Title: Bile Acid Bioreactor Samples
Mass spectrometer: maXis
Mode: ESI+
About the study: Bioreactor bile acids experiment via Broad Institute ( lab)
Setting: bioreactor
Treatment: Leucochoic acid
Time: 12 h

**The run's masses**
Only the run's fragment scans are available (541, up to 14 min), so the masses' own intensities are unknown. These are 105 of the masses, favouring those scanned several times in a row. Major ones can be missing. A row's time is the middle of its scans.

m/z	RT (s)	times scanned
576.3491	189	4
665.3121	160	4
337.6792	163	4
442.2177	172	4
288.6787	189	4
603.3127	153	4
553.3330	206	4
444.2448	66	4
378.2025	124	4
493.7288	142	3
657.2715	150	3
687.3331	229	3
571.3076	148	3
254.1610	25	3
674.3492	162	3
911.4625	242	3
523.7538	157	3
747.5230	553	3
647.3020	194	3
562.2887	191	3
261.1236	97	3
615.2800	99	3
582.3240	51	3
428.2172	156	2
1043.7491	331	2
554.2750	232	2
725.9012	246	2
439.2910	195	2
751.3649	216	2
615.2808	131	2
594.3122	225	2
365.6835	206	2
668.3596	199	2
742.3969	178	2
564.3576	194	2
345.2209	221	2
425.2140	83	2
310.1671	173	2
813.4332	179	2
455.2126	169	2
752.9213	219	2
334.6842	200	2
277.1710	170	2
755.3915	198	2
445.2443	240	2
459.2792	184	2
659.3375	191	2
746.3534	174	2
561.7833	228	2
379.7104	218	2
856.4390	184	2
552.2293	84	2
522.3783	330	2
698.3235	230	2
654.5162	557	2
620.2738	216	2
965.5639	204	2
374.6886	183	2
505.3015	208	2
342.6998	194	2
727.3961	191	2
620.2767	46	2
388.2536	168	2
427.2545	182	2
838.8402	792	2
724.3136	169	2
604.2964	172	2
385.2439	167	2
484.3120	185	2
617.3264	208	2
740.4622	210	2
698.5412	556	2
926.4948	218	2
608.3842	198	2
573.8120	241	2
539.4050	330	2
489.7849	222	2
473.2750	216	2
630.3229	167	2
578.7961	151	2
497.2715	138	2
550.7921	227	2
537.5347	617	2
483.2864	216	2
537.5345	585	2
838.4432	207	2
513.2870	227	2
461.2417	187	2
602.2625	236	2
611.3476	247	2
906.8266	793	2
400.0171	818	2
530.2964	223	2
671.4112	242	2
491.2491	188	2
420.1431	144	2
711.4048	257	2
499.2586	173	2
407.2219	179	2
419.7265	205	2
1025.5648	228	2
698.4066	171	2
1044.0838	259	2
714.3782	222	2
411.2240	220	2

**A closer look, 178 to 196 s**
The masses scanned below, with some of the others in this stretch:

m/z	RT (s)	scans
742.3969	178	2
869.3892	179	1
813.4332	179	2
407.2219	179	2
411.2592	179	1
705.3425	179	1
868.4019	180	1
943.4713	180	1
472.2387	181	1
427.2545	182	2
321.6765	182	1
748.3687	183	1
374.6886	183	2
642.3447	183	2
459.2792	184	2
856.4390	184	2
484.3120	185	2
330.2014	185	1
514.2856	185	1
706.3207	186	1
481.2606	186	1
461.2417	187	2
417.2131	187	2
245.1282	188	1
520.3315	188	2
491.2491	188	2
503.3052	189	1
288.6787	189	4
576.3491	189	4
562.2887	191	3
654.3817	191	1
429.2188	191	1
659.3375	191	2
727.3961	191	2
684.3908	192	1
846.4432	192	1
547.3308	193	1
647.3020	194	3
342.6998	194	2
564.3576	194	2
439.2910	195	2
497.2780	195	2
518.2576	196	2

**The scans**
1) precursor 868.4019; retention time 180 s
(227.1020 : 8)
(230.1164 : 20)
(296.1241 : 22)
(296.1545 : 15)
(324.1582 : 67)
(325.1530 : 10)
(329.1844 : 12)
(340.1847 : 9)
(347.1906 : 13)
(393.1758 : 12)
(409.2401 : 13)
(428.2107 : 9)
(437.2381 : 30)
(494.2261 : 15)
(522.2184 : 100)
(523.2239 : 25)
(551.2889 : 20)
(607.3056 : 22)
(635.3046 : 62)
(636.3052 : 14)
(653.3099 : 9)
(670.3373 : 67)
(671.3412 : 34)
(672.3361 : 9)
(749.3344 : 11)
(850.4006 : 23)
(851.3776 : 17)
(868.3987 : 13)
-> Best ion formula, uncertain: C37H58N9O15+. (p = 0.79).
Peak formulas, by exact mass: 868.3987: C37H58N9O15+ precursor; 851.3776: C37H55N8O15+ loss of NH3; 850.4006: C37H56N9O14+ loss of H2O

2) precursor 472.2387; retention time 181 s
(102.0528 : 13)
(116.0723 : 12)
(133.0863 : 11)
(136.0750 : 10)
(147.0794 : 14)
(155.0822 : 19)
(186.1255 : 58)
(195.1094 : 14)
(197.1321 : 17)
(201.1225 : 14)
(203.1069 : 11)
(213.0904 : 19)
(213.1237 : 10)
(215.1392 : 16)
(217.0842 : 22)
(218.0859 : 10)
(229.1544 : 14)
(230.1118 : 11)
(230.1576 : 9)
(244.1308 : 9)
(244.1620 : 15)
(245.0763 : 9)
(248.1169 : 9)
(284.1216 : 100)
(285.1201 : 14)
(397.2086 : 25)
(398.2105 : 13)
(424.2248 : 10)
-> Precursor loses C2H5NO2 to 397.2086. Small ions: 116.0723 C5H10NO2+.

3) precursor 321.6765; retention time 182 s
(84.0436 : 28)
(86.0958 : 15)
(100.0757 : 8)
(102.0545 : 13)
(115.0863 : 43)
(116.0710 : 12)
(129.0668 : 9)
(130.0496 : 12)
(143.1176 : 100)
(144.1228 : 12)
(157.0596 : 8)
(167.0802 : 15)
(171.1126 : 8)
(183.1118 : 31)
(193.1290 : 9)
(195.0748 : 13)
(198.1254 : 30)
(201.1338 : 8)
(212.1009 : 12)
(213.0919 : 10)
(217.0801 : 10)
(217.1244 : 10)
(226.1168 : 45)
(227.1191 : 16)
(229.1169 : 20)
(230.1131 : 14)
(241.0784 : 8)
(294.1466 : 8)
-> Small ions: 116.0710 C5H10NO2+, 115.0863 C5H11N2O+, 102.0545 C4H8NO2+, 86.0958 C5H12N+.

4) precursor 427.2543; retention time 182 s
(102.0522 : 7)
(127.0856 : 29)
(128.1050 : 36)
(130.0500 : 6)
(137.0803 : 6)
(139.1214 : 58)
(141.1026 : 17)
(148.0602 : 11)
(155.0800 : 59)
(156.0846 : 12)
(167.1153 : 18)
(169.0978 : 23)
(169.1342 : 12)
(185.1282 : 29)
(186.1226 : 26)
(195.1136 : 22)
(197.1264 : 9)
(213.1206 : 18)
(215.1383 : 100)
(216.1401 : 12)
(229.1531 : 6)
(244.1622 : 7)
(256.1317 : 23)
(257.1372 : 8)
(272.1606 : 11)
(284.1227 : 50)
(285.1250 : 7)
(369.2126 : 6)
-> C20H35N4O6+; most likely C20H34N4O6 as [M+H]+. No structure assigned. This scan alone may not settle the call. (p = 0.74).
Peak formulas, by exact mass: 369.2126: C17H29N4O5+ loss of C3H6O; 284.1227: C12H18N3O5+ loss of C8H17NO; 272.1606: C12H22N3O4+ loss of C8H13NO2; 256.1317: C11H18N3O4+ loss of C9H17NO2; 229.1531: C11H21N2O3+ loss of C9H14N2O3; 215.1383: C10H19N2O3+; 213.1206: C5H17N4O5+; 195.1136: C10H15N2O2+; 186.1226: C8H16N3O2+; 185.1282: C9H17N2O2+; 169.1342: C9H17N2O+; 169.0978: C8H13N2O2+; 167.1153: C4H15N4O3+; 155.0800: C7H11N2O2+; 148.0602: C5H10NO4+; 141.1026: C7H13N2O+; 139.1214: C8H15N2+; 130.0500: C5H8NO3+; 127.0856: C6H11N2O+

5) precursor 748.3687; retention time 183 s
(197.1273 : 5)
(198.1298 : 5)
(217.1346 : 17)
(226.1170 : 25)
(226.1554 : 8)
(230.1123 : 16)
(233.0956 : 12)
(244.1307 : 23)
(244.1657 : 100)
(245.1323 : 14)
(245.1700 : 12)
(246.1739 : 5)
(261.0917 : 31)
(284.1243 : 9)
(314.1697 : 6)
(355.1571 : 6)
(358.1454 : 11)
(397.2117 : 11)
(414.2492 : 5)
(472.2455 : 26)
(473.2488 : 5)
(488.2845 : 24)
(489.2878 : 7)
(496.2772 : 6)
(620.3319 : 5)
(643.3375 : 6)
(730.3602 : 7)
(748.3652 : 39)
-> Likely CSCCC(NC(=O)C(N)CCC(=O)O)C(=O)N1CCCC1C(=O)NC(Cc1ccccc1)C(=O)N1CCCC1C(=O)NC(CCCCN)C(=O)O or a close isomer (C35H53N7O9S, [M+H]+). (p = 0.74).
Peak formulas, by exact mass: 748.3652: C35H54N7O9S+ precursor; 730.3602: C35H52N7O8S+ loss of H2O; 244.1657: C11H22N3O3+; 226.1554: C11H20N3O2+; 197.1273: C10H17N2O2+

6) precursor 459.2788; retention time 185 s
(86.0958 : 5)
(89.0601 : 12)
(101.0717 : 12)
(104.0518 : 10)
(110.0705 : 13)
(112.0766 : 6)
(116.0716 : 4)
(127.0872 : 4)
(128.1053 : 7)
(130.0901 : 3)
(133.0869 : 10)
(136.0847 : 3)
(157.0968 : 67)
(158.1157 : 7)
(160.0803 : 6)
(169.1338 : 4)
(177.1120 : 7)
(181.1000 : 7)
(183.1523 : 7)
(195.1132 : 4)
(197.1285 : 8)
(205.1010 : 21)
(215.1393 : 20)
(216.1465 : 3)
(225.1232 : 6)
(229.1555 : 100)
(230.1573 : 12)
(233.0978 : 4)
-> Best ion formula, uncertain: C20H43O11+. This scan alone may not settle the call. Some main peaks are unassigned, so the spectrum may be mixed.

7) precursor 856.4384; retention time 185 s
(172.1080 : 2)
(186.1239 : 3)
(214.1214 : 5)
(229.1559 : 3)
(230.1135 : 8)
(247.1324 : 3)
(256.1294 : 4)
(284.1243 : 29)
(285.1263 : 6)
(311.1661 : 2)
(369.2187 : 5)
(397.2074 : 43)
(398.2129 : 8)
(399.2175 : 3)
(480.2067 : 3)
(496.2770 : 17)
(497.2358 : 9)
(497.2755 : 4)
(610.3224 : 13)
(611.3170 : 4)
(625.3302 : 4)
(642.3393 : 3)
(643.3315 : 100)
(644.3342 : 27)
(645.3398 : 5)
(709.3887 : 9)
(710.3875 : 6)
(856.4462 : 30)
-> C37H62N9O14+; most likely C37H61N9O14 as [M+H]+. No structure assigned. (p = 0.84). Class: Carboxylic acids and derivatives.
Structure candidates for C37H61N9O14 [M+H]+, most likely first: CCC(C)C(NC(=O)C(CCC(=O)O)NC(=O)CNC(=O)C1CCCN1C(=O)C(NC(=O)C(N)CC(N)=O)C(C)C)C(=O)NC(C(=O)NC(CCC(=O)O)C(=O)O)C(C)C (in silico) 0.07; CC(C)CC(NC(=O)C(CCC(=O)O)NC(=O)CNC(=O)C1CCCN1C(=O)C(NC(=O)C(N)CC(N)=O)C(C)C)C(=O)NC(C(=O)NC(CCC(=O)O)C(=O)O)C(C)C (in silico) 0.04; none of these 0.89
Peak formulas, by exact mass: 856.4462: C37H62N9O14+ precursor; 214.1214: C14H16NO+

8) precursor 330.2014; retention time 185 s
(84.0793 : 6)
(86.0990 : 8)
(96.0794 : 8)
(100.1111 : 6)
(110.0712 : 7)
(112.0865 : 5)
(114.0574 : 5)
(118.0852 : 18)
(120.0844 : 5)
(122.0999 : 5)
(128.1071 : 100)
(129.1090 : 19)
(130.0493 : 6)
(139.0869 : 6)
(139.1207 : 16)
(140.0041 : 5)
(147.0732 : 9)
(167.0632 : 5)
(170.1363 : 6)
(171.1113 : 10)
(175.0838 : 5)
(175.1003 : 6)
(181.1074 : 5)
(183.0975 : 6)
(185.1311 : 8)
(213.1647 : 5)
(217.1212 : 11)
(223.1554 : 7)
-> Best ion formula, uncertain: C15H28N3O5+. This scan alone may not settle the call. (p = 0.70).
Peak formulas, by exact mass: 223.1554: C10H23O5+ loss of C5H5N3; 217.1212: C14H17O2+; 185.1311: C14H17+; 183.0975: C5H15N2O5+ loss of C10H13N; 181.1074: C7H17O5+ loss of C8H11N3; 171.1113: C8H15N2O2+ loss of C7H13NO3; 139.0869: C7H11N2O+ loss of C8H17NO4; 130.0493: C5H8NO3+; 128.1071: C7H14NO+; 118.0852: C5H12NO2+; 112.0865: C5H10N3+; 110.0712: C5H8N3+; 100.1111: C6H14N+; 96.0794: C6H10N+; 84.0793: C5H10N+

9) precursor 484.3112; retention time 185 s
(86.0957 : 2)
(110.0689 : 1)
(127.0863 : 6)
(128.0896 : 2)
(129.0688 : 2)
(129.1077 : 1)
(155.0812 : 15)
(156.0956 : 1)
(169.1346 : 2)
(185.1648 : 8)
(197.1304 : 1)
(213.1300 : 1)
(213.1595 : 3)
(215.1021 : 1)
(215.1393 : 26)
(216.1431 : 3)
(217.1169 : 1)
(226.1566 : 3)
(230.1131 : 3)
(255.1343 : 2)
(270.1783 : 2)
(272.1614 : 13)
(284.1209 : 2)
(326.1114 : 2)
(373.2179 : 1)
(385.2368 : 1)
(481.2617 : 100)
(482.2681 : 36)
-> C23H42N5O6+; most likely C23H41N5O6 as [M+H]+. No structure assigned. Some main peaks are unassigned, so the spectrum may be mixed.

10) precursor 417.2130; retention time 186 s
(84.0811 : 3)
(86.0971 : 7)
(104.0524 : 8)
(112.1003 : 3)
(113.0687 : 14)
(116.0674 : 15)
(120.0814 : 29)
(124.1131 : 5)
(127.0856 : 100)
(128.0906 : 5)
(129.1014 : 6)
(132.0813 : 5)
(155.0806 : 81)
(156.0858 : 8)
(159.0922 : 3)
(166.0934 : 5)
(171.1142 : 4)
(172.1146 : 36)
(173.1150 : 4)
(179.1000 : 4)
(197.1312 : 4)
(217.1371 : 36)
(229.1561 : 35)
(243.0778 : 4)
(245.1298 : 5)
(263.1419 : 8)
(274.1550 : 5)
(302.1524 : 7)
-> C21H29N4O5+; most likely C21H28N4O5 as [M+H]+. No structure assigned. This scan alone may not settle the call. (p = 0.86).
Structure candidates for C21H28N4O5 [M+H]+, most likely first: NCC(=O)N1CCCC1C(=O)NC(Cc1ccccc1)C(=O)N1CCCC1C(=O)O (in silico) 0.15; none of these 0.85
Peak formulas, by exact mass: 274.1550: C15H20N3O2+ loss of C6H9NO3; 155.0806: C7H11N2O2+; 132.0813: C9H10N+; 129.1014: C6H13N2O+; 127.0856: C6H11N2O+; 124.1131: C8H14N+; 120.0814: C8H10N+; 86.0971: C5H12N+

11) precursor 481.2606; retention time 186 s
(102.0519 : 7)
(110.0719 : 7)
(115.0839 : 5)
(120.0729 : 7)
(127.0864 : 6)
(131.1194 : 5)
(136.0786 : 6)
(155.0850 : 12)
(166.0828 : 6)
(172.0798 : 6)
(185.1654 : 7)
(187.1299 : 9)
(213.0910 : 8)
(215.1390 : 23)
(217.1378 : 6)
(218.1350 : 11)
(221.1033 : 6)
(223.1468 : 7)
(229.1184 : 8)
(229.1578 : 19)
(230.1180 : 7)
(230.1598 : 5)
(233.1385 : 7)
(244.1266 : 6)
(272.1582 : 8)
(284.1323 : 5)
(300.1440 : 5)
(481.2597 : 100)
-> Tentatively decaethylene glycol, OCCOCCOCCOCCOCCOCCOCCOCCOCCOCCO (C20H42O11, [M+Na]+). This ion alone may not settle the call. (p = 0.70).
Peak formulas, by exact mass: 481.2597: C20H42NaO11+ precursor; 233.1385: C11H21O5+; 221.1033: C9H17O6+; 155.0850: C12H11+

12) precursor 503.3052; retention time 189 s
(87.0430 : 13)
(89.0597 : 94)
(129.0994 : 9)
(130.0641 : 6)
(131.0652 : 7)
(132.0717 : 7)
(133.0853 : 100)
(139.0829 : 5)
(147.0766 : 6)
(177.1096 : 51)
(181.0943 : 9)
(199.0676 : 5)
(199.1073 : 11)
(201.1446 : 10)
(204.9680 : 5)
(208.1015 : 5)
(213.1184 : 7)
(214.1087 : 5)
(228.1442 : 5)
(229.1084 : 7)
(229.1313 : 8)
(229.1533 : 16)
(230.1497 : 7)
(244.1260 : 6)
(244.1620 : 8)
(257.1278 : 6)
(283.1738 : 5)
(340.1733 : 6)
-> [M+H]+ of C22H46O12, probably undecaethylene glycol, OCCOCCOCCOCCOCCOCCOCCOCCOCCOCCOCCO. (p = 0.85). Class: Organooxygen compounds.
Structure candidates for C22H46O12 [M+H]+, most likely first: undecaethylene glycol, OCCOCCOCCOCCOCCOCCOCCOCCOCCOCCOCCO 0.85; none of these 0.15
Peak formulas, by exact mass: 283.1738: C12H27O7+ (piece *OCCOCCOCCOCCOCCOCCO); 229.1084: C11H17O5+; 133.0853: C6H13O3+ (piece *CCOCCOCCO); 89.0597: C4H9O2+ (piece *CCOCCO); 87.0430: C4H7O2+

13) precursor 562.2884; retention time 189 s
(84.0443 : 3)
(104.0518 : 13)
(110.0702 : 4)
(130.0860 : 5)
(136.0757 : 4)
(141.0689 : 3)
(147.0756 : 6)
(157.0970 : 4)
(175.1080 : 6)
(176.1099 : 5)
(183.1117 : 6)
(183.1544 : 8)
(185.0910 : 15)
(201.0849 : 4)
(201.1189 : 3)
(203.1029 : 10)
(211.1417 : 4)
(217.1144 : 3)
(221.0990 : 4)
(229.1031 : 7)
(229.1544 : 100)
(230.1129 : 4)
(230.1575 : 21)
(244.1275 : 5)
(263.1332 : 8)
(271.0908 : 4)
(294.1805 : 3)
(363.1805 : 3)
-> C24H44N5O8S+; most likely C24H43N5O8S as [M+H]+. No structure assigned. (p = 0.86).
Peak formulas, by exact mass: 229.1544: C11H21N2O3+; 203.1029: C8H15N2O4+; 185.0910: C8H13N2O3+; 183.1117: C9H15N2O2+; 176.1099: C8H18NOS+; 175.1080: C7H15N2O3+; 147.0756: C5H11N2O3+; 136.0757: C8H10NO+; 130.0860: C6H12NO2+; 110.0702: C5H8N3+; 104.0518: C4H10NS+

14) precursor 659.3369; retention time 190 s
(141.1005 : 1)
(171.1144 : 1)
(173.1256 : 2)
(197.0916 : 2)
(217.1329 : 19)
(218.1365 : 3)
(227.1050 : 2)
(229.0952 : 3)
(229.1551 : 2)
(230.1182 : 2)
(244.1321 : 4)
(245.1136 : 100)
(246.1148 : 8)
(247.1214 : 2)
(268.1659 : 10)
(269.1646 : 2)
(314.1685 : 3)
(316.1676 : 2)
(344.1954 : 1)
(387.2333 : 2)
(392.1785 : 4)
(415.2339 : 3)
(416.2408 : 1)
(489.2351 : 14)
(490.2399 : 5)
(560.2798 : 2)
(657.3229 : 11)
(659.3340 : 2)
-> Likely CC(NC(=O)C(N)C(C)C)C(=O)N1CCCC1C(=O)NC(Cc1ccccc1)C(=O)N1CCCC1C(=O)NC(CCC(=O)O)C(=O)O or a close isomer (C32H46N6O9, [M+H]+). (p = 0.79). Class: Carboxylic acids and derivatives.
Peak formulas, by exact mass: 659.3340: C32H47N6O9+ precursor; 268.1659: C13H22N3O3+; 217.1329: C13H17N2O+

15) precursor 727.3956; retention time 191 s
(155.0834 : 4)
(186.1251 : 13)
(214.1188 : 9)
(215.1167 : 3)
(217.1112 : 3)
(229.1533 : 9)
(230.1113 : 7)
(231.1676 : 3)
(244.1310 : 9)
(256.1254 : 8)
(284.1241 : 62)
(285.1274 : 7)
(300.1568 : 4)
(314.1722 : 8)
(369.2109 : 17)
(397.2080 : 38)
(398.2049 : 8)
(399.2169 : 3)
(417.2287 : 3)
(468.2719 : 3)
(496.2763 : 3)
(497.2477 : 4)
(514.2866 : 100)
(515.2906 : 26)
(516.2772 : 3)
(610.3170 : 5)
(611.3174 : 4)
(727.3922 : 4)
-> Best ion formula, uncertain: C32H55N8O11+. (p = 0.88).
Peak formulas, by exact mass: 727.3922: C32H55N8O11+ precursor; 256.1254: C6H18N5O6+; 214.1188: C9H16N3O3+

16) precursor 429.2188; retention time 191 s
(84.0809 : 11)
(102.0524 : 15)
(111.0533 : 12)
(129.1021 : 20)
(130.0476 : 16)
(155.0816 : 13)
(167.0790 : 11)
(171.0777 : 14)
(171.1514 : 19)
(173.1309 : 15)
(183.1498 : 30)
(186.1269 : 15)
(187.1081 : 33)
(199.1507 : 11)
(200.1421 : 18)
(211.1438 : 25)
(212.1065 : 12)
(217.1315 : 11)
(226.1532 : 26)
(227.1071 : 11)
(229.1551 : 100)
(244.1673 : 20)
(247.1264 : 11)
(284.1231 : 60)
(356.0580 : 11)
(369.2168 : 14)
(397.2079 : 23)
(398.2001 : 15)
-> Small ions: 84.0809 C5H10N+.

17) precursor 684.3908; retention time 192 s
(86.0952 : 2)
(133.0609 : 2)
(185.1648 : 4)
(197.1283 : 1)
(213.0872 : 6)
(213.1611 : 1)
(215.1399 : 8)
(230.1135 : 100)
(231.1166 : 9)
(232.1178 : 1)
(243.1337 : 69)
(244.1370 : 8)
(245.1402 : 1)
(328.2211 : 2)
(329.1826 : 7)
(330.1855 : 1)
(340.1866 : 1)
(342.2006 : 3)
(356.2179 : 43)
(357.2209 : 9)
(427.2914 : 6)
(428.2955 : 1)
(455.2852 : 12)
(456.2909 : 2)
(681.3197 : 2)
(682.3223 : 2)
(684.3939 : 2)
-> C31H54N7O10+; most likely C31H53N7O10 as [M+H]+. No structure assigned. (p = 0.94). Class: Carboxylic acids and derivatives.
Peak formulas, by exact mass: 684.3939: C31H54N7O10+ precursor; 215.1399: C10H19N2O3+; 185.1648: C10H21N2O+

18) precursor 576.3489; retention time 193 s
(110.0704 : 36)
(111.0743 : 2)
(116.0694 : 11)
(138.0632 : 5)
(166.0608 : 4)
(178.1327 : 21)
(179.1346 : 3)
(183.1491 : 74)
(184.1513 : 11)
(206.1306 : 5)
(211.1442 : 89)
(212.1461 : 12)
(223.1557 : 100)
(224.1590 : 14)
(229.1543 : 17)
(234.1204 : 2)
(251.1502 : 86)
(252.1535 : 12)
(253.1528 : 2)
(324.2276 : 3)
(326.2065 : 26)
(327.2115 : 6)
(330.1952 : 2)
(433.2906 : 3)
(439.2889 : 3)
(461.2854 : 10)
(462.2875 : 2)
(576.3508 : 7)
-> C28H46N7O6+; most likely C28H45N7O6 as [M+H]+. No structure assigned. (p = 1.00). Class: Polypeptides.
Structure candidates for C28H45N7O6 [M+H]+, most likely first: CC(C)CC(NC(=O)C1CCCN1C(=O)C(CC(C)C)NC(=O)C(N)Cc1cnc[nH]1)C(=O)N1CCCC1C(=O)O 0.13; CCC(C)C(NC(=O)C1CCCN1C(=O)C(NC(=O)C(N)Cc1cnc[nH]1)C(C)CC)C(=O)N1CCCC1C(=O)O (in silico) 0.04; CCC(C)C(NC(=O)C(N)Cc1cnc[nH]1)C(=O)N1CCCC1C(=O)NC(CC(C)C)C(=O)N1CCCC1C(=O)O (in silico) 0.03; none of these 0.80
Peak formulas, by exact mass: 576.3508: C28H46N7O6+ precursor; 229.1543: C11H21N2O3+; 211.1442: C11H19N2O2+; 183.1491: C10H19N2O+; 178.1327: C10H16N3+; 166.0608: C7H8N3O2+; 110.0704: C5H8N3+

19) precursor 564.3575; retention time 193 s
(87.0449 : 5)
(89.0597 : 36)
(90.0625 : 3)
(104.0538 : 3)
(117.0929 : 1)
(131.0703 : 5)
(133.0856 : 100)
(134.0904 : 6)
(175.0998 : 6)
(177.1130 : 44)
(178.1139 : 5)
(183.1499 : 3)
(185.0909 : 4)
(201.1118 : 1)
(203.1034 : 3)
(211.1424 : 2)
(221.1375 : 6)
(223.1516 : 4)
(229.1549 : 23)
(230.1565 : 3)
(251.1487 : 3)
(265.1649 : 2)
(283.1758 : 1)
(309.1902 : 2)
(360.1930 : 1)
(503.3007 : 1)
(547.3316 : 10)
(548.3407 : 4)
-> Tentative: dodecaethylene glycol (C24H50O13, [M+NH4]+), OCCOCCOCCOCCOCCOCCOCCOCCOCCOCCOCCOCCO, or a close isomer. Class: Organic oxygen compounds > Organooxygen compounds.
Peak formulas, by exact mass: 547.3316: C24H51O13+ loss of NH3; 503.3007: C22H47O12+ loss of C2H7NO; 309.1902: C14H29O7+; 265.1649: C12H25O6+; 221.1375: C10H21O5+; 177.1130: C8H17O4+; 133.0856: C6H13O3+; 131.0703: C6H11O3+; 89.0597: C4H9O2+; 87.0449: C4H7O2+

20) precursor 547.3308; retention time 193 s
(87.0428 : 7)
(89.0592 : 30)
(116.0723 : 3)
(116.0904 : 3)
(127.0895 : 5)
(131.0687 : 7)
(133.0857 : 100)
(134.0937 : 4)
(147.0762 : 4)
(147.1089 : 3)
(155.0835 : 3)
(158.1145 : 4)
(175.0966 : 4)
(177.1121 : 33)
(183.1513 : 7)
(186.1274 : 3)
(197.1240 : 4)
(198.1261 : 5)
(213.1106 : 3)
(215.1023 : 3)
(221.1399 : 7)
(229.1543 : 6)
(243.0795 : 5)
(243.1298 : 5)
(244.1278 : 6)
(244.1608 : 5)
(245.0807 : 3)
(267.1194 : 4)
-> Comes out with scan 19, and the two masses fit one molecule, C24H50O13, as [M+NH4]+ there and [M+H]+ here. C24H50O13, seen as [M+H]+; assigned to dodecaethylene glycol, OCCOCCOCCOCCOCCOCCOCCOCCOCCOCCOCCOCCO. (p = 0.97).
Structure candidates for C24H50O13 [M+H]+, most likely first: dodecaethylene glycol, OCCOCCOCCOCCOCCOCCOCCOCCOCCOCCOCCOCCO 0.97; none of these 0.03
Peak formulas, by exact mass: 221.1399: C10H21O5+ (piece *CCOCCOCCOCCOCCO); 177.1121: C8H17O4+ (piece *CCOCCOCCOCCO); 133.0857: C6H13O3+ (piece *CCOCCOCCO); 131.0687: C6H11O3+; 89.0592: C4H9O2+ (piece *CCOCCO); 87.0428: C4H7O2+

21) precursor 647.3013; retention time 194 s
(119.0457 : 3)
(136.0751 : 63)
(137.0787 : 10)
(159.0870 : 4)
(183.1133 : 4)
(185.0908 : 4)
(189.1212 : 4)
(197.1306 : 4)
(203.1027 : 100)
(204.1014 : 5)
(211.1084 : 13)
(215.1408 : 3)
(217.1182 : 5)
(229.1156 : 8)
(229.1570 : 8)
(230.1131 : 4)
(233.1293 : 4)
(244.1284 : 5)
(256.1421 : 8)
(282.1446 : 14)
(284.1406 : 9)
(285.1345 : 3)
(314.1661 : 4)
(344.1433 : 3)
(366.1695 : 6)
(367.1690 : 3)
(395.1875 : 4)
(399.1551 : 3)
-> C30H43N6O10+; most likely C30H42N6O10 as [M+H]+. No structure assigned. (p = 0.94). Class: Polypeptides.
Structure candidates for C30H42N6O10 [M+H]+, most likely first: CC(NC(=O)C(NC(=O)C1CCC(=O)N1)C(C)C)C(=O)NC(Cc1ccc(O)cc1)C(=O)N1CCCC1C(=O)NC(CO)C(=O)O (in silico) 0.17; none of these 0.83
Peak formulas, by exact mass: 282.1446: C13H20N3O4+; 244.1284: C10H18N3O4+; 230.1131: C9H16N3O4+; 211.1084: C10H15N2O3+; 204.1014: C12H14NO2+; 185.0908: C8H13N2O3+; 136.0751: C8H10NO+

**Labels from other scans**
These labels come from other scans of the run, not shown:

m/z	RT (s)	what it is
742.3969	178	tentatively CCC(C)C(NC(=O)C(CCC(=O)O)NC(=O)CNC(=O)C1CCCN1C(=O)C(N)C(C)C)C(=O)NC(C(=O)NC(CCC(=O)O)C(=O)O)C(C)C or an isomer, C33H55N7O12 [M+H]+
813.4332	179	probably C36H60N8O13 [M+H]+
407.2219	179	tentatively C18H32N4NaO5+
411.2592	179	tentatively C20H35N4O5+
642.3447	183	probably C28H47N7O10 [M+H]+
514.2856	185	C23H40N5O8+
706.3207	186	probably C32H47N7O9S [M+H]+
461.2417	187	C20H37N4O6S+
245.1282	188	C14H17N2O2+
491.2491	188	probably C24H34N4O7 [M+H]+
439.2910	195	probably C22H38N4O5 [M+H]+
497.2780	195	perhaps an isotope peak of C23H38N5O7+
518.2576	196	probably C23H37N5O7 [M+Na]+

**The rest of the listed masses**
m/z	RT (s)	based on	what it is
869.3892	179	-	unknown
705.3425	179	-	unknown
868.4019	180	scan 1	tentatively C37H58N9O15+
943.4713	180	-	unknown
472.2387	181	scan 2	unknown
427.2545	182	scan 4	probably C20H34N4O6 [M+H]+
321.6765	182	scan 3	unknown
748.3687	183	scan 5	likely CSCCC(NC(=O)C(N)CCC(=O)O)C(=O)N1CCCC1C(=O)NC(Cc1ccccc1)C(=O)N1CCCC1C(=O)NC(CCCCN)C(=O)O or an isomer, C35H53N7O9S [M+H]+
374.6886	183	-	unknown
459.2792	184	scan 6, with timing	probably [M+H]+ of the molecule that gives 481.2606 (tentatively decaethylene glycol), usually a lab contaminant
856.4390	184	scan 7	probably C37H61N9O14 [M+H]+
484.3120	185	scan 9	probably C23H41N5O6 [M+H]+ (the spectrum may be mixed)
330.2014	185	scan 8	tentatively C15H28N3O5+
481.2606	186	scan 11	tentatively decaethylene glycol, C20H42O11 [M+Na]+, usually a lab contaminant
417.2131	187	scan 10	probably C21H28N4O5 [M+H]+
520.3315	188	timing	probably [M+NH4]+ of the molecule that gives 503.3052 (likely undecaethylene glycol), usually a lab contaminant
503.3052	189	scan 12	likely undecaethylene glycol, C22H46O12 [M+H]+, usually a lab contaminant
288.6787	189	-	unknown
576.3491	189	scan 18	probably C28H45N7O6 [M+H]+
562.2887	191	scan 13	probably C24H43N5O8S [M+H]+
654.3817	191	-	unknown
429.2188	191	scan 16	unknown
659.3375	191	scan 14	likely CC(NC(=O)C(N)C(C)C)C(=O)N1CCCC1C(=O)NC(Cc1ccccc1)C(=O)N1CCCC1C(=O)NC(CCC(=O)O)C(=O)O or an isomer, C32H46N6O9 [M+H]+
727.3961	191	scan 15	tentatively C32H55N8O11+
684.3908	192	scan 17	probably C31H53N7O10 [M+H]+
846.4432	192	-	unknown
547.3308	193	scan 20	dodecaethylene glycol, C24H50O13 [M+H]+, usually a lab contaminant
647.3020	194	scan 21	probably C30H42N6O10 [M+H]+
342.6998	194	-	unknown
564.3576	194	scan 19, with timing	probably [M+NH4]+ of the molecule that gives 547.3308 (dodecaethylene glycol), usually a lab contaminant

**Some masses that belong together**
- At 186 s, 2 masses probably come from one molecule, tentatively decaethylene glycol (C20H42O11), usually a lab contaminant: 481.2606 [M+Na]+ and 459.2792 [M+H]+.
- At 189 s, 2 masses probably come from one molecule, likely undecaethylene glycol (C22H46O12), usually a lab contaminant: 503.3052 [M+H]+ and 520.3315 [M+NH4]+.
- At 193 s, 2 masses probably come from one molecule, dodecaethylene glycol (C24H50O13), usually a lab contaminant: 547.3308 [M+H]+ and 564.3576 [M+NH4]+.